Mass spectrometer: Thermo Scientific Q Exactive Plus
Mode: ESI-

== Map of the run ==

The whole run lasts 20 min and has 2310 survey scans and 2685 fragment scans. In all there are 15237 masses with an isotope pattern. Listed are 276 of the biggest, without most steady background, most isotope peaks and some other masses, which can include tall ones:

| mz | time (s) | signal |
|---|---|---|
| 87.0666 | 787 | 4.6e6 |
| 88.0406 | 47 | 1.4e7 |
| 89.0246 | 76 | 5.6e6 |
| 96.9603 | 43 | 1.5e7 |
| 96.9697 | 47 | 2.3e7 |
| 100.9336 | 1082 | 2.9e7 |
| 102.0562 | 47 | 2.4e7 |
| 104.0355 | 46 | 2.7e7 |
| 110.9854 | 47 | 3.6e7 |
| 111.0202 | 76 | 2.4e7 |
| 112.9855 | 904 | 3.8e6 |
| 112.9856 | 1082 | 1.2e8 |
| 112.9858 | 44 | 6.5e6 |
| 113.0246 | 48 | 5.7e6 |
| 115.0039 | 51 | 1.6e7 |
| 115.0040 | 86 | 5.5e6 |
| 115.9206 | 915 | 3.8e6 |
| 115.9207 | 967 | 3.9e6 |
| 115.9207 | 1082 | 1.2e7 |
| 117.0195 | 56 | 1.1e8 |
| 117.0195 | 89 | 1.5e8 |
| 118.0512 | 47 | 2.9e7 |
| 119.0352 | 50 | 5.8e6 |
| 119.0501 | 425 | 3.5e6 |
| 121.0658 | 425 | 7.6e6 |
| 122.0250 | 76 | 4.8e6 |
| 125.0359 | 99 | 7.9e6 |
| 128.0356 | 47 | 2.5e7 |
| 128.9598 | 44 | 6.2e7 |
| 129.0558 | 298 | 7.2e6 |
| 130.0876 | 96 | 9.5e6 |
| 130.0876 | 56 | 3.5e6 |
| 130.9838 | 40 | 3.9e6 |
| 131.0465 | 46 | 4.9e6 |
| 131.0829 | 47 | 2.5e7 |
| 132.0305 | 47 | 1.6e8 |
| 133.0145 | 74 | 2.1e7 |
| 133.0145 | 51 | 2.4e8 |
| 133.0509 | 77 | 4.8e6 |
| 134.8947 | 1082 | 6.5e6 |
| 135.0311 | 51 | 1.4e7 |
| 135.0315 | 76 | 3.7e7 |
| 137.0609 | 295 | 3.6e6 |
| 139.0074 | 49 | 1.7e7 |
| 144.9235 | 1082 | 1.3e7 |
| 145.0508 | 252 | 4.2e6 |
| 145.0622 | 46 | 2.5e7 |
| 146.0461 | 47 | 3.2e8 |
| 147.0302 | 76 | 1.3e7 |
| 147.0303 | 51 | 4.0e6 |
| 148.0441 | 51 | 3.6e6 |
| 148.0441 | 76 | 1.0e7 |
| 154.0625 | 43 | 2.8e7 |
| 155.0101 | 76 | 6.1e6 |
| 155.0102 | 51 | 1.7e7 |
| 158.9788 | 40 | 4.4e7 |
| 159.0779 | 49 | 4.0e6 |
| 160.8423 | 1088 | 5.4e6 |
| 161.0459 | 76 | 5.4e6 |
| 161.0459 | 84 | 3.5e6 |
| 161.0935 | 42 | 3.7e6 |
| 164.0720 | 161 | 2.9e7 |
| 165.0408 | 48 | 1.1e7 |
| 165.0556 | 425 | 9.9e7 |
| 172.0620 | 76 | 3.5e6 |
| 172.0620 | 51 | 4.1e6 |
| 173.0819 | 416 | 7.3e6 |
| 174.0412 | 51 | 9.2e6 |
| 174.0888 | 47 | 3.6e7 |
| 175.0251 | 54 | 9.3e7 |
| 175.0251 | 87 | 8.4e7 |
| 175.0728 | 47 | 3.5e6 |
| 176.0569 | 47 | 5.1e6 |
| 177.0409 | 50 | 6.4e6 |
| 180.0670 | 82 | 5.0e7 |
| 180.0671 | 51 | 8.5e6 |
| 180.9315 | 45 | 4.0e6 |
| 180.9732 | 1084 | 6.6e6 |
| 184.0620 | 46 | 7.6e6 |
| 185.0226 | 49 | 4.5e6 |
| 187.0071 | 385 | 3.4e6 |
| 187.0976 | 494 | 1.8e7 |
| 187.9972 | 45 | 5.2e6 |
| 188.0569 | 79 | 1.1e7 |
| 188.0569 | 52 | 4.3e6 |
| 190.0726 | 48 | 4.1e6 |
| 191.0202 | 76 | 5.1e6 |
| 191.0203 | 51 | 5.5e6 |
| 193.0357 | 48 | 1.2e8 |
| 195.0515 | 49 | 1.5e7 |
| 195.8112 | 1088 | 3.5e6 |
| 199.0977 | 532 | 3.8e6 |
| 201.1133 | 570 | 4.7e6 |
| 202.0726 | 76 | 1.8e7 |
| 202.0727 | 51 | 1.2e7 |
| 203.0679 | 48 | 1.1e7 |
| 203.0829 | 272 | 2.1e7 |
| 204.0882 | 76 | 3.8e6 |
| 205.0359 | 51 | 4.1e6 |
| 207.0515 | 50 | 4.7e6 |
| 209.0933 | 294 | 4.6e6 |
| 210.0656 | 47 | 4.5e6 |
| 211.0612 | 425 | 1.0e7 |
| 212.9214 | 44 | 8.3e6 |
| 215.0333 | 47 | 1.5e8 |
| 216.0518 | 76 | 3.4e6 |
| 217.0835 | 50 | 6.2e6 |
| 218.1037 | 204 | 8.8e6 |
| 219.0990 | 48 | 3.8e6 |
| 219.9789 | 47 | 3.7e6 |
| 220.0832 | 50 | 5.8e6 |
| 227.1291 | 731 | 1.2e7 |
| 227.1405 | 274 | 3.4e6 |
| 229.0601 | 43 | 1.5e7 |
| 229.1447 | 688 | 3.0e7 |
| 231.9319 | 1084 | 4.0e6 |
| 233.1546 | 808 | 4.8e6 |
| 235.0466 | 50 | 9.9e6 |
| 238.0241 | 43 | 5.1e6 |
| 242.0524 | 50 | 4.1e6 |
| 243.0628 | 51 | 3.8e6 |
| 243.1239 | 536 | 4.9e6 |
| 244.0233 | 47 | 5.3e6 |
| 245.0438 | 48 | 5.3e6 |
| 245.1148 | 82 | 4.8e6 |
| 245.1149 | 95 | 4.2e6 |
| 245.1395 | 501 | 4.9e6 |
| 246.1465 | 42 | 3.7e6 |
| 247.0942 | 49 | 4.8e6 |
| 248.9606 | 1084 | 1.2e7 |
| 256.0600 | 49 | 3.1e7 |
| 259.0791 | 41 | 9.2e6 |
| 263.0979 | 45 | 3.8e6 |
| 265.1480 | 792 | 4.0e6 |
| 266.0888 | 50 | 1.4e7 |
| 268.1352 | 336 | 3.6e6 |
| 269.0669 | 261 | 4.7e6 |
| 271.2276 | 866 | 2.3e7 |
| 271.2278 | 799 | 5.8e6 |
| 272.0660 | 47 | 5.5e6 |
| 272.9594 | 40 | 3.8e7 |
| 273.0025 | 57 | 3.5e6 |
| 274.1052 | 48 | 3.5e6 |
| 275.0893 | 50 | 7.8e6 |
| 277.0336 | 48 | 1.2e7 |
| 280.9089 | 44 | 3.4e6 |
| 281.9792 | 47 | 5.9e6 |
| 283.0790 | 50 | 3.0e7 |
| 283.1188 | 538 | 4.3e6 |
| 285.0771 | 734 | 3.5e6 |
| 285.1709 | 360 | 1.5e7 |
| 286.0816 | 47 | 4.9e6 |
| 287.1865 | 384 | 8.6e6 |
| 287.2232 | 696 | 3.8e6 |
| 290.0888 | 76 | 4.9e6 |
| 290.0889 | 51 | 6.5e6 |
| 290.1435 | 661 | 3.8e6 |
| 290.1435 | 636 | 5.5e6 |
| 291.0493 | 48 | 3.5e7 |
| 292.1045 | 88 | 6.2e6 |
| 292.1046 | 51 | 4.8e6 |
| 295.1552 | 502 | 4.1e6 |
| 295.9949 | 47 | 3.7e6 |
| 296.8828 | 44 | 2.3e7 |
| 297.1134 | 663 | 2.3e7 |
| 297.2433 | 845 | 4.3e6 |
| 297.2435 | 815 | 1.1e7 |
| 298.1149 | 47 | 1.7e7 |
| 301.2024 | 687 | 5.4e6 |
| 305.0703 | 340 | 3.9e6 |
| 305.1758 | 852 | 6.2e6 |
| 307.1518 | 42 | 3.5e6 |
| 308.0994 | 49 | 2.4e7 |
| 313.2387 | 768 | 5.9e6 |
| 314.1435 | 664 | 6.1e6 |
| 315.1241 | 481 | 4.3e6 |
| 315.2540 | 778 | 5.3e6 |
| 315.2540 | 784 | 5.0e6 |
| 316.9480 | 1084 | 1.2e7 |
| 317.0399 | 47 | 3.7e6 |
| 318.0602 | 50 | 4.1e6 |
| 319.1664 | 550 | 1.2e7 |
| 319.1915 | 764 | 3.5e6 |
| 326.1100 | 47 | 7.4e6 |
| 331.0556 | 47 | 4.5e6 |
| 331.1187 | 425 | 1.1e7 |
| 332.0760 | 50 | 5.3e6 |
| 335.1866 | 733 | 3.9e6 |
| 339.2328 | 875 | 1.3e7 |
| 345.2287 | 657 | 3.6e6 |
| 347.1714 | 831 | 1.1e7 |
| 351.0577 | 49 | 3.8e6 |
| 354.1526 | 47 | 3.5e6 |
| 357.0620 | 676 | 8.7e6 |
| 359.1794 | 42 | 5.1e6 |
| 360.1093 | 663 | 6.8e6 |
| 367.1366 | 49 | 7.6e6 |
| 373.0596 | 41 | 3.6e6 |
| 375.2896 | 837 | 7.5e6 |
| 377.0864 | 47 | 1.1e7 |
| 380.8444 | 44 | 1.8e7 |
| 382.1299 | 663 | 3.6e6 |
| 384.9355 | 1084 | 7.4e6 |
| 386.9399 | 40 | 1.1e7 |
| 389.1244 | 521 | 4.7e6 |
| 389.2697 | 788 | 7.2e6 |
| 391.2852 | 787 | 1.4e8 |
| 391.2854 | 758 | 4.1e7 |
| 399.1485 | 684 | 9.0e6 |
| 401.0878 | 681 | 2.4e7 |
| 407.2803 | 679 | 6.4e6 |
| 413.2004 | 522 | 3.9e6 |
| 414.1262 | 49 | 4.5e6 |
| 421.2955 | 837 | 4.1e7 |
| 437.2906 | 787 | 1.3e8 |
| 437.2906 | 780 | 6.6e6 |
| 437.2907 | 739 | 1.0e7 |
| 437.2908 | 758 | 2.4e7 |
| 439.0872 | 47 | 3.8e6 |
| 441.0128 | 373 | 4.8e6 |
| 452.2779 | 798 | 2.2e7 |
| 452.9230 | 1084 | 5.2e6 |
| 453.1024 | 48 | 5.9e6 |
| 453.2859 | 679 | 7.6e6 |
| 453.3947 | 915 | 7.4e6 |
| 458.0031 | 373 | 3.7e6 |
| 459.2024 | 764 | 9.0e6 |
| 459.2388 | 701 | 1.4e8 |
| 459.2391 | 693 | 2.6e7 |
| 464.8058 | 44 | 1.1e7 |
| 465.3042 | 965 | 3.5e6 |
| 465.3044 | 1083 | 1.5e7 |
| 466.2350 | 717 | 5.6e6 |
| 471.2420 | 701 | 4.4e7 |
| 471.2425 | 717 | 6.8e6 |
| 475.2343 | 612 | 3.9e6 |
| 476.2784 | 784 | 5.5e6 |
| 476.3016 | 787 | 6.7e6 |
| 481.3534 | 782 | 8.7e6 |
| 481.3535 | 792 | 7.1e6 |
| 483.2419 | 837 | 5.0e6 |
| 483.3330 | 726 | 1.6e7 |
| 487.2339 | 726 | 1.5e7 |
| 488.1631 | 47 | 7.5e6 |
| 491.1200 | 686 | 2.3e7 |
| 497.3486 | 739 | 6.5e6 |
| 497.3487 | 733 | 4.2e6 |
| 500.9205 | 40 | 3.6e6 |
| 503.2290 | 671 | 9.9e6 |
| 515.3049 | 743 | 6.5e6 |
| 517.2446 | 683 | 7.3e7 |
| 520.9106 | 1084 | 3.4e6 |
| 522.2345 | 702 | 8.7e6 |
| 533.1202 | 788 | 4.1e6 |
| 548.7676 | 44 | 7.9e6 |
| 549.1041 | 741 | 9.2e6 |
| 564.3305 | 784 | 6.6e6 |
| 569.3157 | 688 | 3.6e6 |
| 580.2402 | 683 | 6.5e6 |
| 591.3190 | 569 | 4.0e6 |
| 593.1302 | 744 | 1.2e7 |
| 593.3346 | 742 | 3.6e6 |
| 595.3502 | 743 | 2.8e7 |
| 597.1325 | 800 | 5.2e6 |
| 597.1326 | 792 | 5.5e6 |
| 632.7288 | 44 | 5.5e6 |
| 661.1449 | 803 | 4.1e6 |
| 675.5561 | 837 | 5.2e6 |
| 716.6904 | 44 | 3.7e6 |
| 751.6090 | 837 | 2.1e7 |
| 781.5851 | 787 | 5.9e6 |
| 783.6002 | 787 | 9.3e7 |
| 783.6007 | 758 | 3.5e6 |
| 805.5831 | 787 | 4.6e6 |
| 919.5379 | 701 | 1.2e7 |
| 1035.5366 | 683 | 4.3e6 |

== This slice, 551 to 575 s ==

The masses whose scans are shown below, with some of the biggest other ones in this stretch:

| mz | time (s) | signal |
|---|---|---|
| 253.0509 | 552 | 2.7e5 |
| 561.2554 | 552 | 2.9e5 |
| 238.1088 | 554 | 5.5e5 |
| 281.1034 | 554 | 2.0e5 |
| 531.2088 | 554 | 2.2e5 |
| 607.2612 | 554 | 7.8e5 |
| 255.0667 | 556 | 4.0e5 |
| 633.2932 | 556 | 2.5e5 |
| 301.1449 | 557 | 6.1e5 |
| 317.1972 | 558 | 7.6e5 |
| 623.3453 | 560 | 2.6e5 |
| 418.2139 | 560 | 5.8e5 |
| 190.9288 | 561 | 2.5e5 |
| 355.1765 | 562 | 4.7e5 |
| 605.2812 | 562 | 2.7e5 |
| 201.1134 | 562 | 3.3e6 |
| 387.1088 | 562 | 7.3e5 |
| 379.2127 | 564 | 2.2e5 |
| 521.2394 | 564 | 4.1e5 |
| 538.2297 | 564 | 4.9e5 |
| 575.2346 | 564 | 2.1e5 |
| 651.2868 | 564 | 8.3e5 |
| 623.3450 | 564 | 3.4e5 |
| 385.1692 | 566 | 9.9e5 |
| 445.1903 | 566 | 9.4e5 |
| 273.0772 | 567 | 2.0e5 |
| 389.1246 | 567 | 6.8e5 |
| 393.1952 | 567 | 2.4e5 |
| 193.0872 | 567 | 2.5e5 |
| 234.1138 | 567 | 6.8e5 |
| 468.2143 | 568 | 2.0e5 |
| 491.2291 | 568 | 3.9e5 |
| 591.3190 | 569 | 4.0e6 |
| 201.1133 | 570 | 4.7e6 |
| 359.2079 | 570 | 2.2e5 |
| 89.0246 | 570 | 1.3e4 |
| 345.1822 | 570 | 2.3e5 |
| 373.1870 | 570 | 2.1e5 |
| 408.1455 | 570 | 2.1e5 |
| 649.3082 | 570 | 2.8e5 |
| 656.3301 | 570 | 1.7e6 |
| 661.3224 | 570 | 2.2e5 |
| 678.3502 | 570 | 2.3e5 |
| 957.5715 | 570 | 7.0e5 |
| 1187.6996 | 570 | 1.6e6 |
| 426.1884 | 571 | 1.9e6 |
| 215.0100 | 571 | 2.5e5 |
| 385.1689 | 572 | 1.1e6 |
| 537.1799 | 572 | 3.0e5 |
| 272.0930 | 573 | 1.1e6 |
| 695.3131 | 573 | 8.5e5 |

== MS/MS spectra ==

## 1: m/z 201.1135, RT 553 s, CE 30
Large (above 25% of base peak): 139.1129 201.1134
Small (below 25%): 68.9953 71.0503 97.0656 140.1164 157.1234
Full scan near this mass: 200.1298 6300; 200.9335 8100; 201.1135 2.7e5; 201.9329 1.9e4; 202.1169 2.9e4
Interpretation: The ion is C10H17O4-. Possibly formed in the source.
Peak assignments: 201.1134 C10H17O4- precursor; 157.1234 C9H17O2- (CO2 lost); 139.1129 C9H15O- (CH2O3 lost); 97.0656 C6H9O-; 71.0503 C4H7O-

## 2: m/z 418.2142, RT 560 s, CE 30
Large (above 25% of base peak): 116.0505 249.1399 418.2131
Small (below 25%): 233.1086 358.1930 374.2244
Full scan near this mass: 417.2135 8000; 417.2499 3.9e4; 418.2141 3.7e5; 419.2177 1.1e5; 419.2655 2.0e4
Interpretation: Ion C25H28N3O3-, likely [M-H]- of C25H29N3O3; structure open.
Peak assignments: 418.2131 C25H28N3O3- precursor; 374.2244 C24H28N3O- (CO2 lost); 358.1930 C23H24N3O- (C2H4O2 lost); 249.1399 C17H17N2-; 233.1086 C16H13N2-; 116.0505 C8H6N-

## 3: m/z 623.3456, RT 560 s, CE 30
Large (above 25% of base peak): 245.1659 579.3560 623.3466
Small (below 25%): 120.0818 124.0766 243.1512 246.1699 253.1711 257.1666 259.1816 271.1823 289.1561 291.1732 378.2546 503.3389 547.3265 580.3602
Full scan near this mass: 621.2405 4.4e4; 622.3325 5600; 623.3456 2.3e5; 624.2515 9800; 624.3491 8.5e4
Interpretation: Candidate ion formulas, none certain: C34H47N4O7-, score 0.10. Mass differences fit CO2 to 579.3560.

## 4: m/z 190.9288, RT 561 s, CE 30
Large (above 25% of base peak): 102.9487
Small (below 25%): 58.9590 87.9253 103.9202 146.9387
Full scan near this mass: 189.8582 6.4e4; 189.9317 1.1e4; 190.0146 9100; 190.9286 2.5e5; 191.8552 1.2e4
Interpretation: Likely inorganic or metal-containing ion.

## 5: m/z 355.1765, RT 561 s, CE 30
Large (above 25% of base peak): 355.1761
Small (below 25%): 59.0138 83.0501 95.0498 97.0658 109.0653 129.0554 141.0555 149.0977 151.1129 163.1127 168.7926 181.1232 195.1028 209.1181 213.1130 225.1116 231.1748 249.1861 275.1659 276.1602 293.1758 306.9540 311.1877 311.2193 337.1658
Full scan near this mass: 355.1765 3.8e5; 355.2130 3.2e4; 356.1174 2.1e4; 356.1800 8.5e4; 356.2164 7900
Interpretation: Ion C18H27O7-, likely [M-H]- of C18H28O7; structure open.
Peak assignments: 355.1761 C18H27O7- precursor; 337.1658 C18H25O6- (H2O lost); 311.1877 C17H27O5- (CO2 lost); 293.1758 C17H25O4- (CH2O3 lost); 275.1659 C17H23O3- (CH4O4 lost); 249.1861 C16H25O2-; 231.1748 C16H23O-; 213.1130 C11H17O4-; 209.1181 C12H17O3-; 195.1028 C11H15O3-; 181.1232 C11H17O2-; 163.1127 C11H15O-; 151.1129 C10H15O-; 149.0977 C10H13O-; 141.0555 C7H9O3-; 129.0554 C6H9O3-; 109.0653 C7H9O-; 97.0658 C6H9O-; 95.0498 C6H7O-; 83.0501 C5H7O-; 59.0138 C2H3O2-

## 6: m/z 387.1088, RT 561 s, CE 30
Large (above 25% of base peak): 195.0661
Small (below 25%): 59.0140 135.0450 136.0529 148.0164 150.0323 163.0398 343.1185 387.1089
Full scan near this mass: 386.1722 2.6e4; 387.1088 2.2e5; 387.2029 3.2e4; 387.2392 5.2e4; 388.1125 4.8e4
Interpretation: Ion C20H19O8-, likely [M-H]- of C20H20O8; structure open.
Peak assignments: 387.1089 C20H19O8- precursor; 343.1185 C19H19O6- (CO2 lost); 195.0661 C10H11O4-; 163.0398 C9H7O3-; 135.0450 C8H7O2-; 59.0140 C2H3O2-

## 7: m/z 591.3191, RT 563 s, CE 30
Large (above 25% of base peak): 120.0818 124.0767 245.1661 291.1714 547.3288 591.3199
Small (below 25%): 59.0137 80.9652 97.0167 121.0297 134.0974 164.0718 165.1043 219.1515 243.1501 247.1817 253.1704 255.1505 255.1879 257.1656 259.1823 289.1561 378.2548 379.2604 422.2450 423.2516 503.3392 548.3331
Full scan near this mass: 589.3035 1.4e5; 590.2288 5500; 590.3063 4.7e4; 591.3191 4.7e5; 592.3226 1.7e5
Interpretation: Ion C33H43N4O6-, likely [M-H]- of C33H44N4O6; structure open.
Peak assignments: 591.3199 C33H43N4O6- precursor; 547.3288 C32H43N4O4- (CO2 lost); 503.3392 C31H43N4O2- (C2O4 lost); 423.2516 C22H35N2O6-; 422.2450 C25H32N3O3-; 378.2548 C24H32N3O-; 291.1714 C16H23N2O3-; 289.1561 C16H21N2O3-; 259.1823 C16H23N2O-; 257.1656 C16H21N2O-; 255.1879 C17H23N2-; 255.1505 C16H19N2O-; 253.1704 C17H21N2-; 247.1817 C15H23N2O-; 245.1661 C15H21N2O-; 243.1501 C15H19N2O-; 164.0718 C9H10NO2-; 134.0974 C9H12N-; 124.0767 C7H10NO-; 121.0297 C7H5O2-; 120.0818 C8H10N-; 59.0137 C2H3O2-
Candidates for C33H44N4O6 [M-H]-, with the chance of each: Urobilinogen, CCC1=C(C)C(Cc2[nH]c(Cc3[nH]c(CC4NC(=O)C(C)=C4CC)c(C)c3CCC(=O)O)c(CCC(=O)O)c2C)NC1=O 0.42; other 0.58

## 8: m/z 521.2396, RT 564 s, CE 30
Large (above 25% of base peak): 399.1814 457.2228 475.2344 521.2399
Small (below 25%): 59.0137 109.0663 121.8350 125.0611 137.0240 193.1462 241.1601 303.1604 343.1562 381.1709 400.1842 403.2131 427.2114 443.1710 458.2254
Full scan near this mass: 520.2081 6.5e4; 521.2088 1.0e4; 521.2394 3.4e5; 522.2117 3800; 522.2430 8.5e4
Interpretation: Tentative composition C27H37O10-.
Peak assignments: 521.2399 C27H37O10- precursor; 475.2344 C26H35O8- (CH2O2 lost); 457.2228 C26H33O7- (CH2O2 + H2O lost); 443.1710 C24H27O8-; 427.2114 C25H31O6- (C2H6O4 lost); 403.2131 C23H31O6-; 399.1814 C23H27O6-; 343.1562 C20H23O5-; 303.1604 C18H23O4-; 241.1601 C17H21O-; 137.0240 C7H5O3-; 125.0611 C7H9O2-; 109.0663 C7H9O-; 59.0137 C2H3O2-

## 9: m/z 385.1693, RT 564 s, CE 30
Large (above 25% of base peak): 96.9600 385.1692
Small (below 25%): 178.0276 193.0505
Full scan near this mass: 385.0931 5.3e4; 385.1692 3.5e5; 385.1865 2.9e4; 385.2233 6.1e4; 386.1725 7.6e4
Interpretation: Tentative composition C19H29O6S-. Another ion of the same compound would help confirm this.
Peak assignments: 385.1692 C19H29O6S- precursor; 193.0505 C10H9O4-; 96.9600 HO4S-

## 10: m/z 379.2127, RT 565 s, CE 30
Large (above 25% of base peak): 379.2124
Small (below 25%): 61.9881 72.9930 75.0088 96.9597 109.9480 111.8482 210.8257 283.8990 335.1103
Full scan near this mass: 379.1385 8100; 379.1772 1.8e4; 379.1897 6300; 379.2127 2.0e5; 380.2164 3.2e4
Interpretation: Tentative composition C21H31O6-.

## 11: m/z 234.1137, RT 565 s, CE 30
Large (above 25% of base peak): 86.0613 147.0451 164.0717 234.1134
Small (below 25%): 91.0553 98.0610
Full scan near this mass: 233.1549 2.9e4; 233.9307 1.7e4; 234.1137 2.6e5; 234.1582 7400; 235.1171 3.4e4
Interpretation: The ion is C13H16NO3-. Class: Carboxylic acids and derivatives.
Peak assignments: 234.1134 C13H16NO3- precursor; 164.0717 C9H10NO2- (C4H6O lost); 147.0451 C9H7O2- (C4H9NO lost); 98.0610 C5H8NO-; 91.0553 C7H7-; 86.0613 C4H8NO-

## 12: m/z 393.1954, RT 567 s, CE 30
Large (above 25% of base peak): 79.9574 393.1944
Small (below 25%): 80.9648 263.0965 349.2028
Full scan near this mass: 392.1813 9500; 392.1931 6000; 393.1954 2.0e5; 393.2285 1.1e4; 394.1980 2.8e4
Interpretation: Ion C18H33O7S-, likely [M-H]- of C18H34O7S; structure open.
Peak assignments: 393.1944 C18H33O7S- precursor; 263.0965 C11H19O5S-; 80.9648 HO3S-

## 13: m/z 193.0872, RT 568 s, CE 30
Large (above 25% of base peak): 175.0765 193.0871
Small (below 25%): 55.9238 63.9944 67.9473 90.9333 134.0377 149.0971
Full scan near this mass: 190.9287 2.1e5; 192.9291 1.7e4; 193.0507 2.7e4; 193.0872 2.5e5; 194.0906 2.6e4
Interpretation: Ion C11H13O3-, likely [M-H]- of C11H14O3; structure open.
Peak assignments: 193.0871 C11H13O3- precursor; 175.0765 C11H11O2- (H2O lost); 149.0971 C10H13O- (CO2 lost); 134.0377 C8H6O2-•
Candidates for C11H14O3 [M-H]-, with the chance of each: 5-(4-hydroxyphenyl) valeric acid, O=C(O)CCCCc1ccc(O)cc1 0.07; 5-(3-hydroxyphenyl)pentanoic Acid, O=C(O)CCCCc1cccc(O)c1 0.06; other 0.87

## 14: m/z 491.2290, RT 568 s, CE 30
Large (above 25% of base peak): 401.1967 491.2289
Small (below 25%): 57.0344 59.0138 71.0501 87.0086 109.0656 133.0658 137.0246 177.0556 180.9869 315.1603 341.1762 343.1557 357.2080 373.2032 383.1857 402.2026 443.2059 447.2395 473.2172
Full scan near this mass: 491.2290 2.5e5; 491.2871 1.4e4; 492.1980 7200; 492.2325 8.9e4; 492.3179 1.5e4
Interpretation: Ion C26H35O9-, likely [M-H]- of C26H36O9; structure open.
Peak assignments: 491.2289 C26H35O9- precursor; 473.2172 C26H33O8- (H2O lost); 447.2395 C25H35O7- (CO2 lost); 443.2059 C25H31O7- (CH4O2 lost); 401.1967 C23H29O6- (C3H6O3 lost); 383.1857 C23H27O5-; 373.2032 C22H29O5-; 357.2080 C22H29O4-; 343.1557 C20H23O5-; 341.1762 C21H25O4-; 315.1603 C19H23O4-; 177.0556 C10H9O3-; 137.0246 C7H5O3-; 133.0658 C9H9O-; 109.0656 C7H9O-; 87.0086 C3H3O3-; 71.0501 C4H7O-; 59.0138 C2H3O2-; 57.0344 C3H5O-

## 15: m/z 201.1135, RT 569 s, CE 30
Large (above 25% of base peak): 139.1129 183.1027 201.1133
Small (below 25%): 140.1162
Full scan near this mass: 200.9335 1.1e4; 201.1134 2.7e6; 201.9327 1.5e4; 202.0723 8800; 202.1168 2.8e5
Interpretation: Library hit: Sebacic acid; C10H18O4; [M-H]-; O=C(O)CCCCCCCCC(=O)O. In shorthand, FA 10:1;O2.
Peak assignments: 201.1133 C10H17O4- precursor; 183.1027 C10H15O3- (H2O lost); 139.1129 C9H15O- (CH2O3 lost)

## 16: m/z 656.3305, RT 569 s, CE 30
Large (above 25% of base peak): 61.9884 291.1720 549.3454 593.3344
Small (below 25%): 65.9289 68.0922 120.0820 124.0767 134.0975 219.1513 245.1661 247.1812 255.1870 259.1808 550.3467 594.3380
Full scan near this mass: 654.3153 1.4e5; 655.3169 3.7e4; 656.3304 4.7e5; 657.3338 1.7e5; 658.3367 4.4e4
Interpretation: Unassigned.

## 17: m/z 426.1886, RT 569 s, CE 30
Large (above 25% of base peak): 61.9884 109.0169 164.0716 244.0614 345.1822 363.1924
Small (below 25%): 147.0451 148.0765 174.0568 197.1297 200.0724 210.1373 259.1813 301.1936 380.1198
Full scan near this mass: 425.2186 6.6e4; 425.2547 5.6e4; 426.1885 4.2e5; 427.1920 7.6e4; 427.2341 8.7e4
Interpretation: Candidate ion formulas, none certain: C19H28N3O8-, score 0.69. Assuming C19H28N3O8-: assigned product ions: 301.1936 C18H25N2O2-, 259.1813 C16H23N2O-, 200.0724 C12H10NO2-, 197.1297 C10H17N2O2-, 174.0568 C10H8NO2-, 164.0716 C9H10NO2-, 148.0765 C9H10NO-, 147.0451 C9H7O2-.

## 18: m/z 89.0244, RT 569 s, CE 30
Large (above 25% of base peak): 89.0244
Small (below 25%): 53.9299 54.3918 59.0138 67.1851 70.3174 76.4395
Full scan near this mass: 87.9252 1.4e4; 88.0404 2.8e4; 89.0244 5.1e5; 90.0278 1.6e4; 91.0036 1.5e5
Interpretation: The ion is C3H5O3-. A better scan would help confirm this.

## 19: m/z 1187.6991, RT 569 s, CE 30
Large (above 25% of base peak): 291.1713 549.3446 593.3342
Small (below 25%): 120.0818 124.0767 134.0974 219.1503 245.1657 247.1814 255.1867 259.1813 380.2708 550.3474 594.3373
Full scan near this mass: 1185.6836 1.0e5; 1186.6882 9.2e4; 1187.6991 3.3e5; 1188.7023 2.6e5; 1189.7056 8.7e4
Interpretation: Unassigned.

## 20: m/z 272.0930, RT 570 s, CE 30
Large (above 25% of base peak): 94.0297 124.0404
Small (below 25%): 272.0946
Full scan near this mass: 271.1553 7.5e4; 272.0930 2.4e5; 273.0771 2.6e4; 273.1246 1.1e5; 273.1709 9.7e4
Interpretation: Tentative composition C15H14NO4-.
Peak assignments: 272.0946 C15H14NO4- precursor; 124.0404 C6H6NO2-; 94.0297 C5H4NO-

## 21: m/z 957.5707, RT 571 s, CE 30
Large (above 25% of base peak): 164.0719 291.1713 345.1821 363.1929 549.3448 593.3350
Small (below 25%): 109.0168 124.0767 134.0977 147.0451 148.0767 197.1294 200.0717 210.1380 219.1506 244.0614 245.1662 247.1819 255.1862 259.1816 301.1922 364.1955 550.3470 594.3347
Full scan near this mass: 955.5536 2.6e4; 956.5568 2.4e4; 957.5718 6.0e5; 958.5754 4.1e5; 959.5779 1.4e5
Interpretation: No annotation.

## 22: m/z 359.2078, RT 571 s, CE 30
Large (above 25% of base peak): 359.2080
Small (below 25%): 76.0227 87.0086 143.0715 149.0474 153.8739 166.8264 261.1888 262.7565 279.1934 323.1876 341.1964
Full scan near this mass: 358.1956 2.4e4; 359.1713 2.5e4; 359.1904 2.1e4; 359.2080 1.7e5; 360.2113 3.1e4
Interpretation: Tentative composition C18H31O7-.

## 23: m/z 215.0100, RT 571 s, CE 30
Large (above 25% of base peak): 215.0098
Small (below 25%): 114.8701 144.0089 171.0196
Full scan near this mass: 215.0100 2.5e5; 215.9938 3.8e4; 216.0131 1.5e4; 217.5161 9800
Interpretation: Tentative composition C10H3N2O4-.

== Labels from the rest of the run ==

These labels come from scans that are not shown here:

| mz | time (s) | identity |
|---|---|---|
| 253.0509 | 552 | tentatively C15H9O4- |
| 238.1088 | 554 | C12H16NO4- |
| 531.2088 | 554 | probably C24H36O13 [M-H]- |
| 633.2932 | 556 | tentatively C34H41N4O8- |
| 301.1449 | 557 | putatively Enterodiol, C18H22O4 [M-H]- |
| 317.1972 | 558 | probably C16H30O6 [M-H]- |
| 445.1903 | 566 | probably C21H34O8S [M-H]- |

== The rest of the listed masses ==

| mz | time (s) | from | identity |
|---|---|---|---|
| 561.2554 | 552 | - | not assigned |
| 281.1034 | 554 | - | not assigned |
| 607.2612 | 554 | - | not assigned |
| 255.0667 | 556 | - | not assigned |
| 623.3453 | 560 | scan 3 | not assigned |
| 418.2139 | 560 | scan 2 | probably C25H29N3O3 [M-H]- |
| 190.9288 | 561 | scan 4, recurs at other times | probably an inorganic or metal-containing ion (perhaps background, or a peak's tail) |
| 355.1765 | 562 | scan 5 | probably C18H28O7 [M-H]- |
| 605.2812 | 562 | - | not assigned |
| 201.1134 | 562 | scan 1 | C10H17O4- |
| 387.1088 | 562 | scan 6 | probably C20H20O8 [M-H]- |
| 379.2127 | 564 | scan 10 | tentatively C21H31O6- |
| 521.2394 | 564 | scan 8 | tentatively C27H37O10- |
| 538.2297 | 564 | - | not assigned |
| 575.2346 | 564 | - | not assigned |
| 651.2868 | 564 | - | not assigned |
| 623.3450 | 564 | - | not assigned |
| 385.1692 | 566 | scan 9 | tentatively C19H29O6S- |
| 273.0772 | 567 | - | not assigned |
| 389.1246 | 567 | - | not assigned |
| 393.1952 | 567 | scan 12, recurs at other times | probably C18H34O7S [M-H]- (perhaps background, or a peak's tail) |
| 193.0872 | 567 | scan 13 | probably C11H14O3 [M-H]- |
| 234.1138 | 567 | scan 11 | C13H16NO3- |
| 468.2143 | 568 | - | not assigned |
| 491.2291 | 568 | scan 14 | probably C26H36O9 [M-H]- |
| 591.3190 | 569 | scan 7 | probably C33H44N4O6 [M-H]- |
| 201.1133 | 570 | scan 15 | putatively Sebacic acid, C10H18O4 [M-H]- |
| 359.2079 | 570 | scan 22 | tentatively C18H31O7- |
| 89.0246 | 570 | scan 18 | probably C3H5O3- |
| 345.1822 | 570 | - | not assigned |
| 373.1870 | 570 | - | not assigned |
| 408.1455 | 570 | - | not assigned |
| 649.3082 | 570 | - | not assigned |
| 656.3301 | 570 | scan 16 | not assigned |
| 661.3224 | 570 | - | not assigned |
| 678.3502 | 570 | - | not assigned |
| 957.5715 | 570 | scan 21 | not assigned |
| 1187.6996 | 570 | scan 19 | not assigned |
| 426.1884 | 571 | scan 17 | not assigned |
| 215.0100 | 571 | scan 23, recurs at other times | tentatively C10H3N2O4- (perhaps background, or a peak's tail) |
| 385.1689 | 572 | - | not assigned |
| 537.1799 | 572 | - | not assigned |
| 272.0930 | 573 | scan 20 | tentatively C15H14NO4- |
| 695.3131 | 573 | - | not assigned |